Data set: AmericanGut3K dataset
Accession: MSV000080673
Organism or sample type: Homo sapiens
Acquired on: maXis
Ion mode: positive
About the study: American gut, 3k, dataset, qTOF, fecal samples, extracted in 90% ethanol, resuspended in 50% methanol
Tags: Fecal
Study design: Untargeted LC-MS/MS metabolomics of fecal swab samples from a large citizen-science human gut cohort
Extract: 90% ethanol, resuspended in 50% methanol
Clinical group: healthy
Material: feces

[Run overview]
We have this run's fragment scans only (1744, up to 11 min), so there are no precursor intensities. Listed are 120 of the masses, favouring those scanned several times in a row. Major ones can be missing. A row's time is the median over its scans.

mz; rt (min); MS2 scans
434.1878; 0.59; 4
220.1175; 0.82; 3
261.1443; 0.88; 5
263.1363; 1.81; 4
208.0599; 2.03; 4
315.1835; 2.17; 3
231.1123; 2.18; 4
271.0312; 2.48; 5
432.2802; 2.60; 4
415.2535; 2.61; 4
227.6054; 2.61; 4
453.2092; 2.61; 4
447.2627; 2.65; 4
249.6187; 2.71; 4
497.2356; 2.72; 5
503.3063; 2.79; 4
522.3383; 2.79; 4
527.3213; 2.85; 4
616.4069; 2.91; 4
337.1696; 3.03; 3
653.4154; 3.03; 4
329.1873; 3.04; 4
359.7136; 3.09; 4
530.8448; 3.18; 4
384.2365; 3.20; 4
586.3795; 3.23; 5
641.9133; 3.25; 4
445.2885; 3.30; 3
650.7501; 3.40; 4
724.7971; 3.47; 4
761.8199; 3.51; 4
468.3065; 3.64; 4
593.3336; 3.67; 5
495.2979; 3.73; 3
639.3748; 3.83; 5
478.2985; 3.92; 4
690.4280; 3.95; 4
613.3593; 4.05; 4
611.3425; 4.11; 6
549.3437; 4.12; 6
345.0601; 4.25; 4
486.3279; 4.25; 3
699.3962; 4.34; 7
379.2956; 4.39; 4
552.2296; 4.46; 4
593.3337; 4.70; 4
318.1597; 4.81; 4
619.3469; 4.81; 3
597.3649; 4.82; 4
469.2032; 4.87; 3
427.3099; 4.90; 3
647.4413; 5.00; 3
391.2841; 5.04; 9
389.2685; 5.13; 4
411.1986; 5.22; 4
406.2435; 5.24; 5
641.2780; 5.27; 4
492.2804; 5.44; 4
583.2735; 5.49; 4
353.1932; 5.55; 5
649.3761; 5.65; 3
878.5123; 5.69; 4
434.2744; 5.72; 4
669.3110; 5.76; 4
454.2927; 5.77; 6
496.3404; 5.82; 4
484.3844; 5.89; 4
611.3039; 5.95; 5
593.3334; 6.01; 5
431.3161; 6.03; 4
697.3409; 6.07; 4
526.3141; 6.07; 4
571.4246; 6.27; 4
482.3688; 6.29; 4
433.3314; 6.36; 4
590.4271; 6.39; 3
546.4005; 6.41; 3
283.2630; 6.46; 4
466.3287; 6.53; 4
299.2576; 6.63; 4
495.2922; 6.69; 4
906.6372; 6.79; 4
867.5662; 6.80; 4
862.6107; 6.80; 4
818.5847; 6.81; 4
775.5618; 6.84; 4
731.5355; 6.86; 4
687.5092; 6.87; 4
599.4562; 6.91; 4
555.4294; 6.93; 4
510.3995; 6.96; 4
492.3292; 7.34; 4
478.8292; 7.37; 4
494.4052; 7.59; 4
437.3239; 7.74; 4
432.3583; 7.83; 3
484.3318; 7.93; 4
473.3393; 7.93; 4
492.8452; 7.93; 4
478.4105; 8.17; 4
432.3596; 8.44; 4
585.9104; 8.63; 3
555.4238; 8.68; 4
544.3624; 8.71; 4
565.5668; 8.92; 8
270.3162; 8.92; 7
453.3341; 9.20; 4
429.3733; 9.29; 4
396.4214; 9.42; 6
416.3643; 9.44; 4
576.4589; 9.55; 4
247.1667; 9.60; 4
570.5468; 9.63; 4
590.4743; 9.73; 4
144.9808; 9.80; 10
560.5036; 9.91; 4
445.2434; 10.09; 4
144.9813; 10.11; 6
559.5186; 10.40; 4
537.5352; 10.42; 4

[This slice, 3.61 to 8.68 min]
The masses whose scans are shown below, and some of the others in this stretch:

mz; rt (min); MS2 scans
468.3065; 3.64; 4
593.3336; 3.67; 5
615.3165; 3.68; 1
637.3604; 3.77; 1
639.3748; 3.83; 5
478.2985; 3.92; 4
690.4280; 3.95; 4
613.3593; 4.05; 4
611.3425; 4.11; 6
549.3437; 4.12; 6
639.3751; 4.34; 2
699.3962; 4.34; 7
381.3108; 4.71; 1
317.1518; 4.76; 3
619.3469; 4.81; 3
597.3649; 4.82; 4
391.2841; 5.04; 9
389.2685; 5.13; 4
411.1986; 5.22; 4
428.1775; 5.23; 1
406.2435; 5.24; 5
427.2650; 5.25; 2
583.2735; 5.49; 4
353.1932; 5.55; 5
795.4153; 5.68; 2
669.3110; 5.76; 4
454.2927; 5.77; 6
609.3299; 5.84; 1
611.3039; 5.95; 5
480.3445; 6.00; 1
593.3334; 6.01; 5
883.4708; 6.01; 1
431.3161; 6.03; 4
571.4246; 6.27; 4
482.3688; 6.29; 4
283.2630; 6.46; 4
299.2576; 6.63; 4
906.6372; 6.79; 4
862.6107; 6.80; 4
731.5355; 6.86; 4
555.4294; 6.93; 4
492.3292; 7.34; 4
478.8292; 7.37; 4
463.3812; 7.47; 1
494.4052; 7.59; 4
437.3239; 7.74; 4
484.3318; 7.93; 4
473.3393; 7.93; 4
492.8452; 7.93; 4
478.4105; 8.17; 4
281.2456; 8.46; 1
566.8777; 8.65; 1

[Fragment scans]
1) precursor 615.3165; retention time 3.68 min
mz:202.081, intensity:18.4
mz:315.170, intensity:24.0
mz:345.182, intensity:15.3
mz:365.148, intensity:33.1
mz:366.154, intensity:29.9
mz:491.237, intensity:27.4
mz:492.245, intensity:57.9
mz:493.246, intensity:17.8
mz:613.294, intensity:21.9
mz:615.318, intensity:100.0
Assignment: Best ion formula, uncertain: C33H44N4NaO6+. Class: Tetrapyrroles and derivatives.
Peak formulas, by exact mass:
- 202.081: C7H12N3O4+
- 491.237: C28H36NaO6+
- 492.245: C26H35N3NaO5+
- 615.318: C33H44N4NaO6+ (precursor)
Structure candidates for C33H44N4O6 [M+Na]+, most likely first:
- Urobilinogen, CCC1=C(C)C(Cc2[nH]c(Cc3[nH]c(CC4NC(=O)C(C)=C4CC)c(C)c3CCC(=O)O)c(CCC(=O)O)c2C)NC1=O (0.47)
- not listed (0.53)

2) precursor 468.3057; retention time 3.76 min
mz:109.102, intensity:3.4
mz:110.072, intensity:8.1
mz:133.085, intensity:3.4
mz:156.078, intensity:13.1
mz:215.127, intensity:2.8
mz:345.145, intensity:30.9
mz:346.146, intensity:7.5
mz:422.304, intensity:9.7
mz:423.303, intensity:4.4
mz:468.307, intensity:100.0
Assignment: Best ion formula, uncertain: C24H42N3O6+. This scan alone may not settle the call.

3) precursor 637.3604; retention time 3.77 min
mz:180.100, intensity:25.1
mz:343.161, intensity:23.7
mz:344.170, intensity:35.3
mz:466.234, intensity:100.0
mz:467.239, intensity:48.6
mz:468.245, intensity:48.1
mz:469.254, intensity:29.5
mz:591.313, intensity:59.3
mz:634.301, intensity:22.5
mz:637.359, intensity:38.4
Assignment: Best ion formula, uncertain: C35H49N4O7+.
Peak formulas, by exact mass:
- 180.100: C8H12N4O+•
- 343.161: C14H23N4O6+
- 344.170: C16H26NO7+
- 466.234: C26H32N3O5+
- 469.254: C26H35N3O5+•
- 591.313: C33H43N4O6+ (C2H6O lost)
- 637.359: C35H49N4O7+ (precursor)

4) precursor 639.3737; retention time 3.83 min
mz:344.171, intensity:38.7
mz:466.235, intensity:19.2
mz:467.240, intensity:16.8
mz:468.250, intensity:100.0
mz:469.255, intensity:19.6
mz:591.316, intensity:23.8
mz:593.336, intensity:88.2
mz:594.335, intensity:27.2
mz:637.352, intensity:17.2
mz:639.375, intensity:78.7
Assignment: C35H51N4O7+; most likely C35H50N4O7 as [M+H]+. No structure assigned.
Peak formulas, by exact mass:
- 344.171: C16H26NO7+
- 466.235: C26H32N3O5+
- 467.240: C28H35O6+
- 468.250: C26H34N3O5+
- 591.316: C33H43N4O6+
- 593.336: C33H45N4O6+ (C2H6O lost)
- 639.375: C35H51N4O7+ (precursor)

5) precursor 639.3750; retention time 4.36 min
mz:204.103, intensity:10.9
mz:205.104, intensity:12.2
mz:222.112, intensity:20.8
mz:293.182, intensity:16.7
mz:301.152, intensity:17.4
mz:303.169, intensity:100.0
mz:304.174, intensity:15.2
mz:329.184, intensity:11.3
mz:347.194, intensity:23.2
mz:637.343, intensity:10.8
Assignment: Ranked ion formulas (unconfirmed): C35H51N4O7+ 0.13. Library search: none.

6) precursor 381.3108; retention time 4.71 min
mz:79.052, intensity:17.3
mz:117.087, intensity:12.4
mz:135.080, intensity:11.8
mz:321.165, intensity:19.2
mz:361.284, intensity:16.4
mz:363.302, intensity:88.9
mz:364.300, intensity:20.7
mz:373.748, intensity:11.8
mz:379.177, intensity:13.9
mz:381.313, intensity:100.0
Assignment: Ranked ion formulas (unconfirmed): C22H41N2O3+ 0.92. If right, neutral C22H40N2O3, [M+H]+. Assuming C22H41N2O3+: assigned product ions: 363.302 C22H39N2O2+, 135.080 C9H11O+. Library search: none.

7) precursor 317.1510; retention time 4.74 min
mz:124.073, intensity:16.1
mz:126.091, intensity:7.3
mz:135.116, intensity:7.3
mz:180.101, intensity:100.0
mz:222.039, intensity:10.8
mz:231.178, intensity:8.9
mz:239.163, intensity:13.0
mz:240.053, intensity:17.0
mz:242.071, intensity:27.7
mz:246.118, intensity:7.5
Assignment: By mass alone: 135.116 C10H15+, 126.091 C7H12NO+. No confident formula. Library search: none.

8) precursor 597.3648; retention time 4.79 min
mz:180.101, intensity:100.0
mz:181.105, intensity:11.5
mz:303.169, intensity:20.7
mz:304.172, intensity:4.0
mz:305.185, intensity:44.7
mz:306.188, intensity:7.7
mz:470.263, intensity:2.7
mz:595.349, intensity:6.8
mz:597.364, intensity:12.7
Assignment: [M+H]+ of C33H48N4O6, probably Stercobilinogen, CCC1C(=O)NC(Cc2[nH]c(Cc3[nH]c(CC4NC(=O)C(C)C4CC)c(C)c3CCC(=O)O)c(CCC(=O)O)c2C)C1C. Class: Tetrapyrroles and derivatives.
Peak formulas, by exact mass:
- 180.101: C10H14NO2+
- 303.169: C17H23N2O3+
- 305.185: C17H25N2O3+
- 597.364: C33H49N4O6+ (precursor)
Structure candidates for C33H48N4O6 [M+H]+, most likely first:
- Stercobilinogen, CCC1C(=O)NC(Cc2[nH]c(Cc3[nH]c(CC4NC(=O)C(C)C4CC)c(C)c3CCC(=O)O)c(CCC(=O)O)c2C)C1C (0.72)
- not listed (0.28)

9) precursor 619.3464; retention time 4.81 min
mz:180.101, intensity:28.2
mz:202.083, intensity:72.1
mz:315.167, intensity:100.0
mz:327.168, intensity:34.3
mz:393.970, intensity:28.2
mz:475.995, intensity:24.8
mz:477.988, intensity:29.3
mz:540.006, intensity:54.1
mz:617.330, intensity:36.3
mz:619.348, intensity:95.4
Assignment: Comes out with scan 8, and together they fit one molecule, C33H48N4O6, as [M+H]+ there and [M+Na]+ here. Tentatively Stercobilinogen, CCC1C(=O)NC(Cc2[nH]c(Cc3[nH]c(CC4NC(=O)C(C)C4CC)c(C)c3CCC(=O)O)c(CCC(=O)O)c2C)C1C (C33H48N4O6, [M+Na]+).

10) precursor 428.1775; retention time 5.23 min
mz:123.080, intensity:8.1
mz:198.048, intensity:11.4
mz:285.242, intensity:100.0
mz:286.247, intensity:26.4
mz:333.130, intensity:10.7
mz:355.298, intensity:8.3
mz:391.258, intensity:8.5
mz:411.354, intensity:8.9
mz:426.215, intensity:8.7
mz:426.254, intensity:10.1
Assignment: No confident formula. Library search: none.

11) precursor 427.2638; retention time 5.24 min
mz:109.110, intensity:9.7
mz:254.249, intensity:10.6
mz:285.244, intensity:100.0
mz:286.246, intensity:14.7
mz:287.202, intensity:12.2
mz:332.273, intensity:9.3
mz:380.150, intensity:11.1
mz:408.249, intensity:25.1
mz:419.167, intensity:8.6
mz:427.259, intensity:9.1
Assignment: No confident formula. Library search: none.

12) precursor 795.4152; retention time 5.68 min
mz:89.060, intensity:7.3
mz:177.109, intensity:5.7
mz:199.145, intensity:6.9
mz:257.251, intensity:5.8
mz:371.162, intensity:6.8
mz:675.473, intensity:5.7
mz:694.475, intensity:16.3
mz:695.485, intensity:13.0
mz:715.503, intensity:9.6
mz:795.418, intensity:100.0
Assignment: By mass alone: 89.060 C4H9O2+. No confident formula. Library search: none.

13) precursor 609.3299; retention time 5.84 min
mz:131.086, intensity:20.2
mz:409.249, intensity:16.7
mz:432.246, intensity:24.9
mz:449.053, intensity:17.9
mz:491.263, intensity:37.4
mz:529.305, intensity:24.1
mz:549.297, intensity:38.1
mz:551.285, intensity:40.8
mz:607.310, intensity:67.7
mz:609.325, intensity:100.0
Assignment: By mass alone: 131.086 C10H11+. No confident formula. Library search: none.

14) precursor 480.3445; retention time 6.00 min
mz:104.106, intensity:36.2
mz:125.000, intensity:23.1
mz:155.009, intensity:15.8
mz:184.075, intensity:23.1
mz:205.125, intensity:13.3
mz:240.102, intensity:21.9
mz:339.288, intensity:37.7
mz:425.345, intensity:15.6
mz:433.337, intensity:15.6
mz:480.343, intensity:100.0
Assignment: Best ion formula, uncertain: C24H51NO6P+.

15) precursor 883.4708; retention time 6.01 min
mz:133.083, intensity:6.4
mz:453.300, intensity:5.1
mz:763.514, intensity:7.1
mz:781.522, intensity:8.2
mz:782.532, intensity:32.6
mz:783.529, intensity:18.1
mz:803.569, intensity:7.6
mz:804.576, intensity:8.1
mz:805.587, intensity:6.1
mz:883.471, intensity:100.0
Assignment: No confident formula. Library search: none.

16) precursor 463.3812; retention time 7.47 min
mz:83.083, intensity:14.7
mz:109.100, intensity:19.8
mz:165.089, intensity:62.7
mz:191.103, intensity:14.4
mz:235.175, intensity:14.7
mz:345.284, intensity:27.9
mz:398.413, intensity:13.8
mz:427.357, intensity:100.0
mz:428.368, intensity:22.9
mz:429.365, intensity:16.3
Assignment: Best ion formula, uncertain: C29H51O4+. This scan alone may not settle the call. Much of the strong signal is not assigned to this ion.

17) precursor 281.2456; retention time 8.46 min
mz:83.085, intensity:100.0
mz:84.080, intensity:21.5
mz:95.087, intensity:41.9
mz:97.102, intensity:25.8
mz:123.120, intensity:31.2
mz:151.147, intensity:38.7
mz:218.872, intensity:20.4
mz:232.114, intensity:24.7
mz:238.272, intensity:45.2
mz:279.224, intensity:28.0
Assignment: By mass alone: 83.085 C6H11+. No confident formula. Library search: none.

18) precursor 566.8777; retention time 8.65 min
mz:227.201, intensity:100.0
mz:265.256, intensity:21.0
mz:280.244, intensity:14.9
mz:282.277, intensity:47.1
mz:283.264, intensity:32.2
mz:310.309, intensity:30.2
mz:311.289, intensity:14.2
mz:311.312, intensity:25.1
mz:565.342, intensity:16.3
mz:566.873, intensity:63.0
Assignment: No confident formula. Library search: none.

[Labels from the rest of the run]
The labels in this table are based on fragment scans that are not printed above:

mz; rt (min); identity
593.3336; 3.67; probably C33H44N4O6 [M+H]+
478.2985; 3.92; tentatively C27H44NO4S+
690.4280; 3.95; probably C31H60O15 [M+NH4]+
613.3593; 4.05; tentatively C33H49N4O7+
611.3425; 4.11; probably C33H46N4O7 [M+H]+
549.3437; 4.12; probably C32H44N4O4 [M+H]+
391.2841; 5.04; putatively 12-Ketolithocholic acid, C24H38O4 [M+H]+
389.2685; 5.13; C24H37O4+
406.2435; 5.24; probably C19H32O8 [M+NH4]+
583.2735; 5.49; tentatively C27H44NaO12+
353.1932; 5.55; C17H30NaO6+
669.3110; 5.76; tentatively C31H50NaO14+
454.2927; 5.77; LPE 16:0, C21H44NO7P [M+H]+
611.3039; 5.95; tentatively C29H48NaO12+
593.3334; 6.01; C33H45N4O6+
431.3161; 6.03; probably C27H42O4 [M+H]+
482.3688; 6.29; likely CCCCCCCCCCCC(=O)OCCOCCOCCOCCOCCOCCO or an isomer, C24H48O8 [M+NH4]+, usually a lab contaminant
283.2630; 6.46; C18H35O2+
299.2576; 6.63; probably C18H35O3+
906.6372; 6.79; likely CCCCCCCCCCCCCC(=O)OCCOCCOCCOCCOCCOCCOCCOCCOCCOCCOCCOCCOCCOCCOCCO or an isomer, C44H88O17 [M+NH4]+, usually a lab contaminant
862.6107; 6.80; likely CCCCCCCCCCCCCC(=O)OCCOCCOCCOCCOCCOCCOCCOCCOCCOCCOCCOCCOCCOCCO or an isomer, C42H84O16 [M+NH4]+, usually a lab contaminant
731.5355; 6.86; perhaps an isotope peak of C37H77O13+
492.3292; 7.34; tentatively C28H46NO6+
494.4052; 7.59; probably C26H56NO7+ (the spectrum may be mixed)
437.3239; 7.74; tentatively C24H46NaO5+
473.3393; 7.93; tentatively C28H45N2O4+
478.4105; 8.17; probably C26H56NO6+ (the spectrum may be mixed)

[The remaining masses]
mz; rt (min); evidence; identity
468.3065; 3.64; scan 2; tentatively C24H42N3O6+
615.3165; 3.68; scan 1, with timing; probably [M+Na]+ of the molecule that gives 593.3336 (C33H44N4O6)
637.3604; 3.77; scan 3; tentatively C35H49N4O7+
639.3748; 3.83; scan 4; probably C35H50N4O7 [M+H]+
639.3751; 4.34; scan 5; not assigned
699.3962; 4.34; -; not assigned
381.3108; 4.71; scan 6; not assigned
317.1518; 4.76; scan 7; not assigned
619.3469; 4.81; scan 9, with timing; probably [M+Na]+ of the molecule that gives 597.3649 (likely Stercobilinogen)
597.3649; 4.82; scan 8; likely Stercobilinogen, C33H48N4O6 [M+H]+
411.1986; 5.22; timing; probably [M+Na]+ of the molecule that gives 406.2435 (C19H32O8)
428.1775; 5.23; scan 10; not assigned
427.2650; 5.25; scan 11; not assigned
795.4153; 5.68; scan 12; not assigned
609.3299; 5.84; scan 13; not assigned
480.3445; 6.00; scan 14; tentatively C24H51NO6P+
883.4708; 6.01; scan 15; not assigned
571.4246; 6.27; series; likely an ethoxylated polymer, one of a series 44.026 Da apart in neutral mass
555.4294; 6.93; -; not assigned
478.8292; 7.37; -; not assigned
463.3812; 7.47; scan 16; tentatively C29H51O4+ (the spectrum may be mixed)
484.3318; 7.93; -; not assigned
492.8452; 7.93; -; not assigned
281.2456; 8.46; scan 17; not assigned
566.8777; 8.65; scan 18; not assigned

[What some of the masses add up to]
- At 3.67 min, 2 masses probably come from one molecule, C33H44N4O6: 593.3336 [M+H]+ and 615.3165 [M+Na]+.
- At 4.82 min, 2 masses probably come from one molecule, likely Stercobilinogen (C33H48N4O6): 597.3649 [M+H]+ and 619.3469 [M+Na]+.
- At 5.24 min, 2 masses probably come from one molecule, C19H32O8: 406.2435 [M+NH4]+ and 411.1986 [M+Na]+.